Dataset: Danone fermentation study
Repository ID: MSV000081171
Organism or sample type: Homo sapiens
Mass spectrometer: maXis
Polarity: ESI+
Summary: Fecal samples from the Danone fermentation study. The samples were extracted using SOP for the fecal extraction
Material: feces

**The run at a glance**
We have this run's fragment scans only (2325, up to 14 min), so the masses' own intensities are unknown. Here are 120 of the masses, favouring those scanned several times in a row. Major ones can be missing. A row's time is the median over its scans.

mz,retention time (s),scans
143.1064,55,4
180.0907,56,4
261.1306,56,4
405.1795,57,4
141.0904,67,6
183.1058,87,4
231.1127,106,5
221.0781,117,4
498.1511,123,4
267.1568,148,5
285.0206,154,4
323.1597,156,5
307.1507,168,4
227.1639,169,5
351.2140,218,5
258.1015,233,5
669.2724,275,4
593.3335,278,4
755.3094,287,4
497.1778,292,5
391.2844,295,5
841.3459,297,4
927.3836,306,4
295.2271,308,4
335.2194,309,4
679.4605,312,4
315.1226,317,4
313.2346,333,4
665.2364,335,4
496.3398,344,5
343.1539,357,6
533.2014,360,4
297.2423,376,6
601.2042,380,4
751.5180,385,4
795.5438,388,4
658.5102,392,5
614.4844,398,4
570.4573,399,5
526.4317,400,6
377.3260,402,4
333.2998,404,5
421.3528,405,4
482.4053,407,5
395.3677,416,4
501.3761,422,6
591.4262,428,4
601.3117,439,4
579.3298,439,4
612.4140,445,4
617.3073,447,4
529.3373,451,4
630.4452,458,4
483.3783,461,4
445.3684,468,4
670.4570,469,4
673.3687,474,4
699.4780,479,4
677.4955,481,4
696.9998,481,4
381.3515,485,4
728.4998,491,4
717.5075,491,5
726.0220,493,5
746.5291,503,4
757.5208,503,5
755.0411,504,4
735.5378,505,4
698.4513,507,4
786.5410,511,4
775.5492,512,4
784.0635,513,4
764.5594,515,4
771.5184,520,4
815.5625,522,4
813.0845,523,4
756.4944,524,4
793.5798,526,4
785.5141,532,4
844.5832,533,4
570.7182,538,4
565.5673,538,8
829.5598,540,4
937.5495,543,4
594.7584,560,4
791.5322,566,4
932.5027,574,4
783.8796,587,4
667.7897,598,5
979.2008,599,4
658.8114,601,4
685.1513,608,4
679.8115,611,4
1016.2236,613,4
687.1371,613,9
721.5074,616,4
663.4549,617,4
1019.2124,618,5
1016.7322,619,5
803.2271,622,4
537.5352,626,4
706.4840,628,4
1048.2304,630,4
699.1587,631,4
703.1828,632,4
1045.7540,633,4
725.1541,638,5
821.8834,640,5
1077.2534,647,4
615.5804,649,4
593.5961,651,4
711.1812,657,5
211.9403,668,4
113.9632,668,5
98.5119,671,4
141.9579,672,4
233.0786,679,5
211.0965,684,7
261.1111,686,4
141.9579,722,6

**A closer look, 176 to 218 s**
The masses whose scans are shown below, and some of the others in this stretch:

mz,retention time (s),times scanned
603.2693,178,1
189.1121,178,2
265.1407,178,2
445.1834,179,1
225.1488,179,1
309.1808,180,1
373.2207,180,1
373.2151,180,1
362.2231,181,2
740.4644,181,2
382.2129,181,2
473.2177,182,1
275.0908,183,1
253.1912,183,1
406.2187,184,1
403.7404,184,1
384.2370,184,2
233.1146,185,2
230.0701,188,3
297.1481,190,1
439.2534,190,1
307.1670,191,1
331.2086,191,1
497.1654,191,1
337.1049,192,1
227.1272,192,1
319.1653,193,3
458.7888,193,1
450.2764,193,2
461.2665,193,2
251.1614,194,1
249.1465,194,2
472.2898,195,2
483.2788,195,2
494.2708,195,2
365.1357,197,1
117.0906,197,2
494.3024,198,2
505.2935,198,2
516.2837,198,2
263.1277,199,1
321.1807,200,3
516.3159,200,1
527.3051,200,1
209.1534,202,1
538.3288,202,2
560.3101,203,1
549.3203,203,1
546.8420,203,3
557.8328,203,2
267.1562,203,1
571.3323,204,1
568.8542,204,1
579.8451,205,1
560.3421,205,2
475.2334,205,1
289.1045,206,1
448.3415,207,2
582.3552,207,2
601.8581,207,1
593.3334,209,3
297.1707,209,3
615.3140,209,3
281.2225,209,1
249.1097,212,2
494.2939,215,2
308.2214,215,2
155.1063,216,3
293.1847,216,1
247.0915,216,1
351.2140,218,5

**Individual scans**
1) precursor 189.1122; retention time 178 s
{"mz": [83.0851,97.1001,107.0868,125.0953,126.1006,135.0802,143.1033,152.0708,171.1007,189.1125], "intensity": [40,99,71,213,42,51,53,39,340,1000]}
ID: [M+H]+ of C9H16O4; best candidate, uncertain: Azelaic acid, O=C(O)CCCCCCCC(=O)O. Likely class: Fatty Acyls. This scan alone may not settle the call.
Fragment ions: 83.0851 = C6H11+ (loss of C3H6O4); 97.1001 = C7H13+ (loss of C2H4O4); 125.0953 = C8H13O+ (loss of CH2O2 + H2O); 135.0802 = C9H11O+ (loss of 3 H2O); 171.1007 = C9H15O3+ (loss of H2O); 189.1125 = C9H17O4+ precursor
Chance of each structure for C9H16O4 [M+H]+: Azelaic acid, O=C(O)CCCCCCCC(=O)O, p=0.64; not listed, p=0.36

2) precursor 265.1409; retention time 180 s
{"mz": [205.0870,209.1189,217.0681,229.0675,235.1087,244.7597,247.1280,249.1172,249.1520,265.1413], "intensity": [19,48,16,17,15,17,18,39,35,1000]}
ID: Tentative composition C13H22NaO4+. This scan alone may not settle the call.

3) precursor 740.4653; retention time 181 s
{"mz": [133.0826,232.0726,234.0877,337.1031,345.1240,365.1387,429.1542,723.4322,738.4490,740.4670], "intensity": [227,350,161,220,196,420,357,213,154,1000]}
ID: Tentative composition C32H70NO17+. This scan alone may not settle the call.

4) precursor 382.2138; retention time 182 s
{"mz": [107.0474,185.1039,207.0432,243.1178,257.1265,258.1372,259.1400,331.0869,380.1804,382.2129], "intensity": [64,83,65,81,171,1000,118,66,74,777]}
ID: Tentative composition C22H28N3O3+. This scan alone may not settle the call.
Fragment ions: 243.1178 = C19H15+; 258.1372 = C15H18N2O2+•; 382.2129 = C22H28N3O3+ precursor

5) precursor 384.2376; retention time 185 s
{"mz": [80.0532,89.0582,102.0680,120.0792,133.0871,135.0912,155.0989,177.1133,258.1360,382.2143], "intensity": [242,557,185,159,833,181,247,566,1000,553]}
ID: Tentative composition C20H34NO6+. This scan alone may not settle the call.

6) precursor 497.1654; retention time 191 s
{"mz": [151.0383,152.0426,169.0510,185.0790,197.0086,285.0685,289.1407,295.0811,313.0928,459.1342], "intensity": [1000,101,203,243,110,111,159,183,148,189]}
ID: Ion C23H29O12+, likely [M+H]+ of C23H28O12; structure open.
Fragment ions: 151.0383 = C8H7O3+; 197.0086 = C8H5O6+; 295.0811 = C14H15O7+; 313.0928 = C14H17O8+ (loss of C9H12O4)
Chance of each structure for C23H28O12 [M+H]+: COc1cc(C(=O)OCC2OC(Oc3cc(OC)c(OC)c(OC)c3)C(O)C(O)C2O)ccc1O, p=0.45; not listed, p=0.55

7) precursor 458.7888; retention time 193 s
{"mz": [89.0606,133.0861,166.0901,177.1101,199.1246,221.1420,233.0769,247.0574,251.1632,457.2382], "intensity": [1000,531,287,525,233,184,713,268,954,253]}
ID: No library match. Formula: undetermined. Fragments with one fitting formula: 133.0861 C6H13O3+.

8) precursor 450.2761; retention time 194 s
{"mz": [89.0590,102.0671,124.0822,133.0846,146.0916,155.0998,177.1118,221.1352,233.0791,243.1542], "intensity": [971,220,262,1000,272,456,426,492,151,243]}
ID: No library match. Formula: undetermined. Fragments with one fitting formula: 146.0916 C5H12N3O2+, 89.0590 C4H9O2+.

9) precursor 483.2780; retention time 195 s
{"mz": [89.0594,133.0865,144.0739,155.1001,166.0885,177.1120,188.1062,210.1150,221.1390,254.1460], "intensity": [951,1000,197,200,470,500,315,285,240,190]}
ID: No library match. Formula: undetermined. Fragments with one fitting formula: 133.0865 C6H13O3+, 89.0594 C4H9O2+.

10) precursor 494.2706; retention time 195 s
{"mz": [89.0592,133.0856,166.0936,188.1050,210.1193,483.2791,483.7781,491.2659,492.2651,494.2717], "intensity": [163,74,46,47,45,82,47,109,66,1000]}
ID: Tentative composition C24H41NNaO8+. This ion alone may not settle the call.

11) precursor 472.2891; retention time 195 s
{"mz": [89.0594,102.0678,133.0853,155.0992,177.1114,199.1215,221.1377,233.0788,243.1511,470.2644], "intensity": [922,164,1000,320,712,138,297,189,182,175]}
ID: Composition C24H42NO8+; not identified further. This scan alone may not settle the call.
Fragment ions: 89.0594 = C4H9O2+; 133.0853 = C6H13O3+; 177.1114 = C8H17O4+; 221.1377 = C10H21O5+

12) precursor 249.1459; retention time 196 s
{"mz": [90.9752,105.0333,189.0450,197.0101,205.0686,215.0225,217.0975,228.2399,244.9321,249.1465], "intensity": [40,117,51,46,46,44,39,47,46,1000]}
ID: Tentative composition C13H22NaO3+.

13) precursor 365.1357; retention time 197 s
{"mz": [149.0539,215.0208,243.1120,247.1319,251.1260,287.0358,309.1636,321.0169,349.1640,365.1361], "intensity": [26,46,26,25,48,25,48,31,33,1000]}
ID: Tentative composition C20H22NaO5+. This scan alone may not settle the call.

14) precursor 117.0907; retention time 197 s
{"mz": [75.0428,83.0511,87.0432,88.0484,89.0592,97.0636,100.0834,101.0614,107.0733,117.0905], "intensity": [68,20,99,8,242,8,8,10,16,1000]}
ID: Ion C6H13O2+, likely [M+H]+ of C6H12O2; structure open. This scan alone may not settle the call.
Fragment ions: 87.0432 = C4H7O2+ (loss of C2H6); 89.0592 = C4H9O2+ (loss of C2H4); 117.0905 = C6H13O2+ precursor
Chance of each structure for C6H12O2 [M+H]+: hexanoate, CCCCCC(=O)O, p=0.21; 2-Methylvaleric Acid, CCCC(C)C(=O)O, p=0.10; ethyl butanoate, CCCC(=O)OCC, p=0.10; Methyl pentanoate, CCCCC(=O)OC, p=0.08; 2-ethylbutyric acid, CCC(CC)C(=O)O, p=0.06; not listed, p=0.45

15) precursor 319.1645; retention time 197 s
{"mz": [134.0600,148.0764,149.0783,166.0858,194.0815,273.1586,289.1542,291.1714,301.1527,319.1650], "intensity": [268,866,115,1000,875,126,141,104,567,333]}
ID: Ion C17H23N2O4+, likely [M+H]+ of C17H22N2O4; structure open.
Fragment ions: 134.0600 = C8H8NO+ (loss of C9H15NO3); 148.0764 = C9H10NO+ (loss of C8H13NO3); 166.0858 = C9H12NO2+ (loss of C8H11NO2); 194.0815 = C10H12NO3+ (loss of C7H11NO); 273.1586 = C16H21N2O2+ (loss of CH2O2); 289.1542 = C16H21N2O3+ (loss of CH2O); 291.1714 = C16H23N2O3+ (loss of CO); 301.1527 = C17H21N2O3+ (loss of H2O); 319.1650 = C17H23N2O4+ precursor

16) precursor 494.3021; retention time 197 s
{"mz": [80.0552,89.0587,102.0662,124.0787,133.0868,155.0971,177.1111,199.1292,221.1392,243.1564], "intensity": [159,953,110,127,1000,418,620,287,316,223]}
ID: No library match. Formula: undetermined. Fragments with one fitting formula: 89.0587 C4H9O2+.

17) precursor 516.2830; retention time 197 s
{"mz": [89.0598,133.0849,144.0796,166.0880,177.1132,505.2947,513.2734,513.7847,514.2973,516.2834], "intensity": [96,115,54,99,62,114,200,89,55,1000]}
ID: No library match. Formula: undetermined. Fragments with one fitting formula: 89.0598 C4H9O2+.

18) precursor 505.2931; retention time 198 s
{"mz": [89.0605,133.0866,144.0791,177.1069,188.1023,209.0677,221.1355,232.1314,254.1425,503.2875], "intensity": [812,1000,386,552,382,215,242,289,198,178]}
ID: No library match. Formula: undetermined. Fragments with one fitting formula: 133.0866 C6H13O3+, 89.0605 C4H9O2+.

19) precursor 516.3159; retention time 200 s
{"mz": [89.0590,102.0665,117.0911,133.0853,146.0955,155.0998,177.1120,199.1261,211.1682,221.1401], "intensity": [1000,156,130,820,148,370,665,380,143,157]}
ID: Tentative composition C26H46NO9+. This scan alone may not settle the call.
Fragment ions: 89.0590 = C4H9O2+; 117.0911 = C6H13O2+; 133.0853 = C6H13O3+; 146.0955 = C10H12N+; 177.1120 = C8H17O4+; 211.1682 = C13H23O2+; 221.1401 = C13H19NO2+•

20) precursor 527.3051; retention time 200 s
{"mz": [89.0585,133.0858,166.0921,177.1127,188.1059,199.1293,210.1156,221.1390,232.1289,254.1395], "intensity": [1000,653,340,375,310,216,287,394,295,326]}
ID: Tentative composition C24H47O12+. This scan alone may not settle the call.

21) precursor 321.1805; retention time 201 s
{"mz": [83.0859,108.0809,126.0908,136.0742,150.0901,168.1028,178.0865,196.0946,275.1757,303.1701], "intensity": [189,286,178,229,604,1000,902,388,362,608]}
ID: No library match. Formula: undetermined. Losses from the precursor: H2O to 303.1701, CH2O2 to 275.1757. Fragments with one fitting formula: 108.0809 C7H10N+, 83.0859 C6H11+.

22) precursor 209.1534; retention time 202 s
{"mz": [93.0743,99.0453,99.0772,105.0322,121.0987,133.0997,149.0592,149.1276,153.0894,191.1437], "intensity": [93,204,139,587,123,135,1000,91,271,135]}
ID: Tentative composition C13H21O2+. Much of the strong signal is not assigned to this ion.

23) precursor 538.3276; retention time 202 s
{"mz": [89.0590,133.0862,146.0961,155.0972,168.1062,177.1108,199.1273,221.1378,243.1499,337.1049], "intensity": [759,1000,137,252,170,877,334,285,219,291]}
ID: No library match. Formula: undetermined. Fragments with one fitting formula: 146.0961 C10H12N+, 133.0862 C6H13O3+, 89.0590 C4H9O2+.

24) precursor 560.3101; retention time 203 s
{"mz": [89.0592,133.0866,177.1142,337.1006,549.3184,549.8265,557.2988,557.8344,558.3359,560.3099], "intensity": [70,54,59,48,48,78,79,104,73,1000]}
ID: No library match. Formula: undetermined. Fragments with one fitting formula: 133.0866 C6H13O3+, 89.0592 C4H9O2+.

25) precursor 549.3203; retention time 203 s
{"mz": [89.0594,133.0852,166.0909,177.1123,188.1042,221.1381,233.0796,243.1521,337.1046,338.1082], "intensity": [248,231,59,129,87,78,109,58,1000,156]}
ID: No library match. Formula candidates: C26H49N2O8S+ 0.12. Fragments with one fitting formula: 89.0594 C4H9O2+.

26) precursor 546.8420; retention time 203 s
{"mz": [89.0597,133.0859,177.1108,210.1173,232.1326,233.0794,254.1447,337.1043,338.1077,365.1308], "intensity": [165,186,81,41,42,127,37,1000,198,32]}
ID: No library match. Formula: undetermined. Fragments with one fitting formula: 133.0859 C6H13O3+, 89.0597 C4H9O2+.

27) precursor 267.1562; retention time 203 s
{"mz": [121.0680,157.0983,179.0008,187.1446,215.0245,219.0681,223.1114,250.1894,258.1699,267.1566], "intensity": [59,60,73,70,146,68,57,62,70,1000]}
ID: Tentative composition C13H24NaO4+. This scan alone may not settle the call.

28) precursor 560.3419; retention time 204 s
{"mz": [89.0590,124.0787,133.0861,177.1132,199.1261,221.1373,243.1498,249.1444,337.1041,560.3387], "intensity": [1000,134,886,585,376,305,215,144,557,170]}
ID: Tentative composition C28H50NO10+. This scan alone may not settle the call.
Fragment ions: 89.0590 = C4H9O2+; 133.0861 = C6H13O3+; 221.1373 = C10H21O5+; 560.3387 = C28H50NO10+ precursor

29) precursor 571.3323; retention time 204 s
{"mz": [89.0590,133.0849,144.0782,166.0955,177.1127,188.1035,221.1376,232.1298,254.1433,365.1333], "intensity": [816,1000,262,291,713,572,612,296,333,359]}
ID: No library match. Formula: undetermined. Fragments with one fitting formula: 89.0590 C4H9O2+.

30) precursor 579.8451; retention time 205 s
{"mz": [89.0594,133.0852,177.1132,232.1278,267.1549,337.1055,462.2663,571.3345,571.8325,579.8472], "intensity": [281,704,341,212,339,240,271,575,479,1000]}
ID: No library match. Formula: undetermined. Fragments with one fitting formula: 89.0594 C4H9O2+.

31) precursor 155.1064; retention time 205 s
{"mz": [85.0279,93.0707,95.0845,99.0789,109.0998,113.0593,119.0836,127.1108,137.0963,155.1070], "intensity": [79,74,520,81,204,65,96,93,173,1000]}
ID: Ion C9H15O2+, likely [M+H]+ of C9H14O2; structure open. This scan alone may not settle the call.
Fragment ions: 85.0279 = C4H5O2+ (loss of C5H10); 93.0707 = C7H9+ (loss of C2H6O2); 95.0845 = C7H11+ (loss of C2H4O2); 113.0593 = C6H9O2+ (loss of C3H6); 127.1108 = C8H15O+ (loss of CO); 137.0963 = C9H13O+ (loss of H2O); 155.1070 = C9H15O2+ precursor
Chance of each structure for C9H14O2 [M+H]+: 5-pent-1-enyloxolan-2-one, CCCC=CC1CCC(=O)O1, p=0.13; 5-(3-methylbut-1-enyl)oxolan-2-one, CC(C)C=CC1CCC(=O)O1, p=0.04; not listed, p=0.83

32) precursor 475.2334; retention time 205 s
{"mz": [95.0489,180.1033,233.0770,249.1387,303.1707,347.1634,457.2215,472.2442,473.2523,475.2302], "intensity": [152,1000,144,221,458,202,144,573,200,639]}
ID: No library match. Formula: undetermined. Losses from the precursor: H2O to 457.2215.

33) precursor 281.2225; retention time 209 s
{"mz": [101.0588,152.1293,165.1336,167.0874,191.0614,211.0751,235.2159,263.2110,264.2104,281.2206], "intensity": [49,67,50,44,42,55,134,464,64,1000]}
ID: Composition C16H29N2O2+; not identified further.
Fragment ions: 101.0588 = C5H9O2+ (loss of C11H20N2); 235.2159 = C15H27N2+ (loss of CH2O2); 263.2110 = C16H27N2O+ (loss of H2O); 281.2206 = C16H29N2O2+ precursor

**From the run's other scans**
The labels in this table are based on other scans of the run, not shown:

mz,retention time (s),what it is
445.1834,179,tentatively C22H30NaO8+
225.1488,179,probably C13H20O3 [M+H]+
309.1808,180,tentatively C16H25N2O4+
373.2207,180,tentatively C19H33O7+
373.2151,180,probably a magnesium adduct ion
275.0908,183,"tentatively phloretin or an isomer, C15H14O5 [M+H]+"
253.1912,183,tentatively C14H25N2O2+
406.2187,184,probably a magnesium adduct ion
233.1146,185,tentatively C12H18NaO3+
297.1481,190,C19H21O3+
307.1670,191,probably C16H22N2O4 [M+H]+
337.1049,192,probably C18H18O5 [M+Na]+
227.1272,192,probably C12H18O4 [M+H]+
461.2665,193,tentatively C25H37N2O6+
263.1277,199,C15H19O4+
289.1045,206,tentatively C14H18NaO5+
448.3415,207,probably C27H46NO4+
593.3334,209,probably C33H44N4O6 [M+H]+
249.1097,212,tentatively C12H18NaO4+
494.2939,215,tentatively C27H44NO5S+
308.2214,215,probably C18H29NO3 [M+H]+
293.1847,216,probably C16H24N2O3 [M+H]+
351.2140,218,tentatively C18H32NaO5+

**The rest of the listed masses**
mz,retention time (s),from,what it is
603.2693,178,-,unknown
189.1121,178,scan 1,"tentatively Azelaic acid, C9H16O4 [M+H]+"
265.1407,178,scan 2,tentatively C13H22NaO4+
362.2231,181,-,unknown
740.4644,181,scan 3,"tentatively C32H70NO17+, in a PEG-type series, so probably a contaminant"
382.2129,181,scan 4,tentatively C22H28N3O3+
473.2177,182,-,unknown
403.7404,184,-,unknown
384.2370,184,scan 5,"tentatively C20H34NO6+, in a PEG-type series, so probably a contaminant"
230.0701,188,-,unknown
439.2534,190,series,"probably a PEG-type polymer or detergent, in a series 44.026 Da apart in neutral mass"
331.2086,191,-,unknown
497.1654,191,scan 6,probably C23H28O12 [M+H]+
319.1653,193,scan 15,probably C17H22N2O4 [M+H]+
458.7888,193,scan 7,unknown
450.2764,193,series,"probably a PEG-type polymer or detergent, in a series 44.026 Da apart in neutral mass"
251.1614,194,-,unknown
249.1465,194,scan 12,tentatively C13H22NaO3+
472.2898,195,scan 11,"probably C24H42NO8+, in a PEG-type series, so probably a contaminant"
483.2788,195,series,"probably a PEG-type polymer or detergent, in a series 44.026 Da apart in neutral mass"
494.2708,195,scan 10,tentatively C24H41NNaO8+
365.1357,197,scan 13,tentatively C20H22NaO5+
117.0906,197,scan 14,probably C6H12O2 [M+H]+
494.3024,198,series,"probably a PEG-type polymer or detergent, in a series 44.026 Da apart in neutral mass"
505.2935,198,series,"probably a PEG-type polymer or detergent, in a series 44.026 Da apart in neutral mass"
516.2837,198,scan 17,unknown
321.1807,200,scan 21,unknown
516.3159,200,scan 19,"tentatively C26H46NO9+, in a PEG-type series, so probably a contaminant"
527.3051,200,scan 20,"tentatively C24H47O12+, in a PEG-type series, so probably a contaminant"
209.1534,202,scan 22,tentatively C13H21O2+ (the spectrum may be mixed)
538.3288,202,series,"probably a PEG-type polymer or detergent, in a series 44.026 Da apart in neutral mass"
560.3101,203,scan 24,unknown
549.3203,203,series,"probably a PEG-type polymer or detergent, in a series 44.026 Da apart in neutral mass"
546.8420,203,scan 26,unknown
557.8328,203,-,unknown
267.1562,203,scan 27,tentatively C13H24NaO4+
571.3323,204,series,"probably a PEG-type polymer or detergent, in a series 44.026 Da apart in neutral mass"
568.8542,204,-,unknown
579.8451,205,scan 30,unknown
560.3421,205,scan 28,"tentatively C28H50NO10+, in a PEG-type series, so probably a contaminant"
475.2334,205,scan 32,unknown
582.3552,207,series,"probably a PEG-type polymer or detergent, in a series 44.026 Da apart in neutral mass"
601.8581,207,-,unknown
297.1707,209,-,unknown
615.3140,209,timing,probably [M+Na]+ of the molecule that gives 593.3334 (C33H44N4O6)
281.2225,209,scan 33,C16H29N2O2+
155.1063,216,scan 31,probably C9H14O2 [M+H]+
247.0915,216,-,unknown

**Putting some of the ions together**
- At 209 s, 2 masses probably come from one molecule, C33H44N4O6: 593.3334 [M+H]+ and 615.3140 [M+Na]+.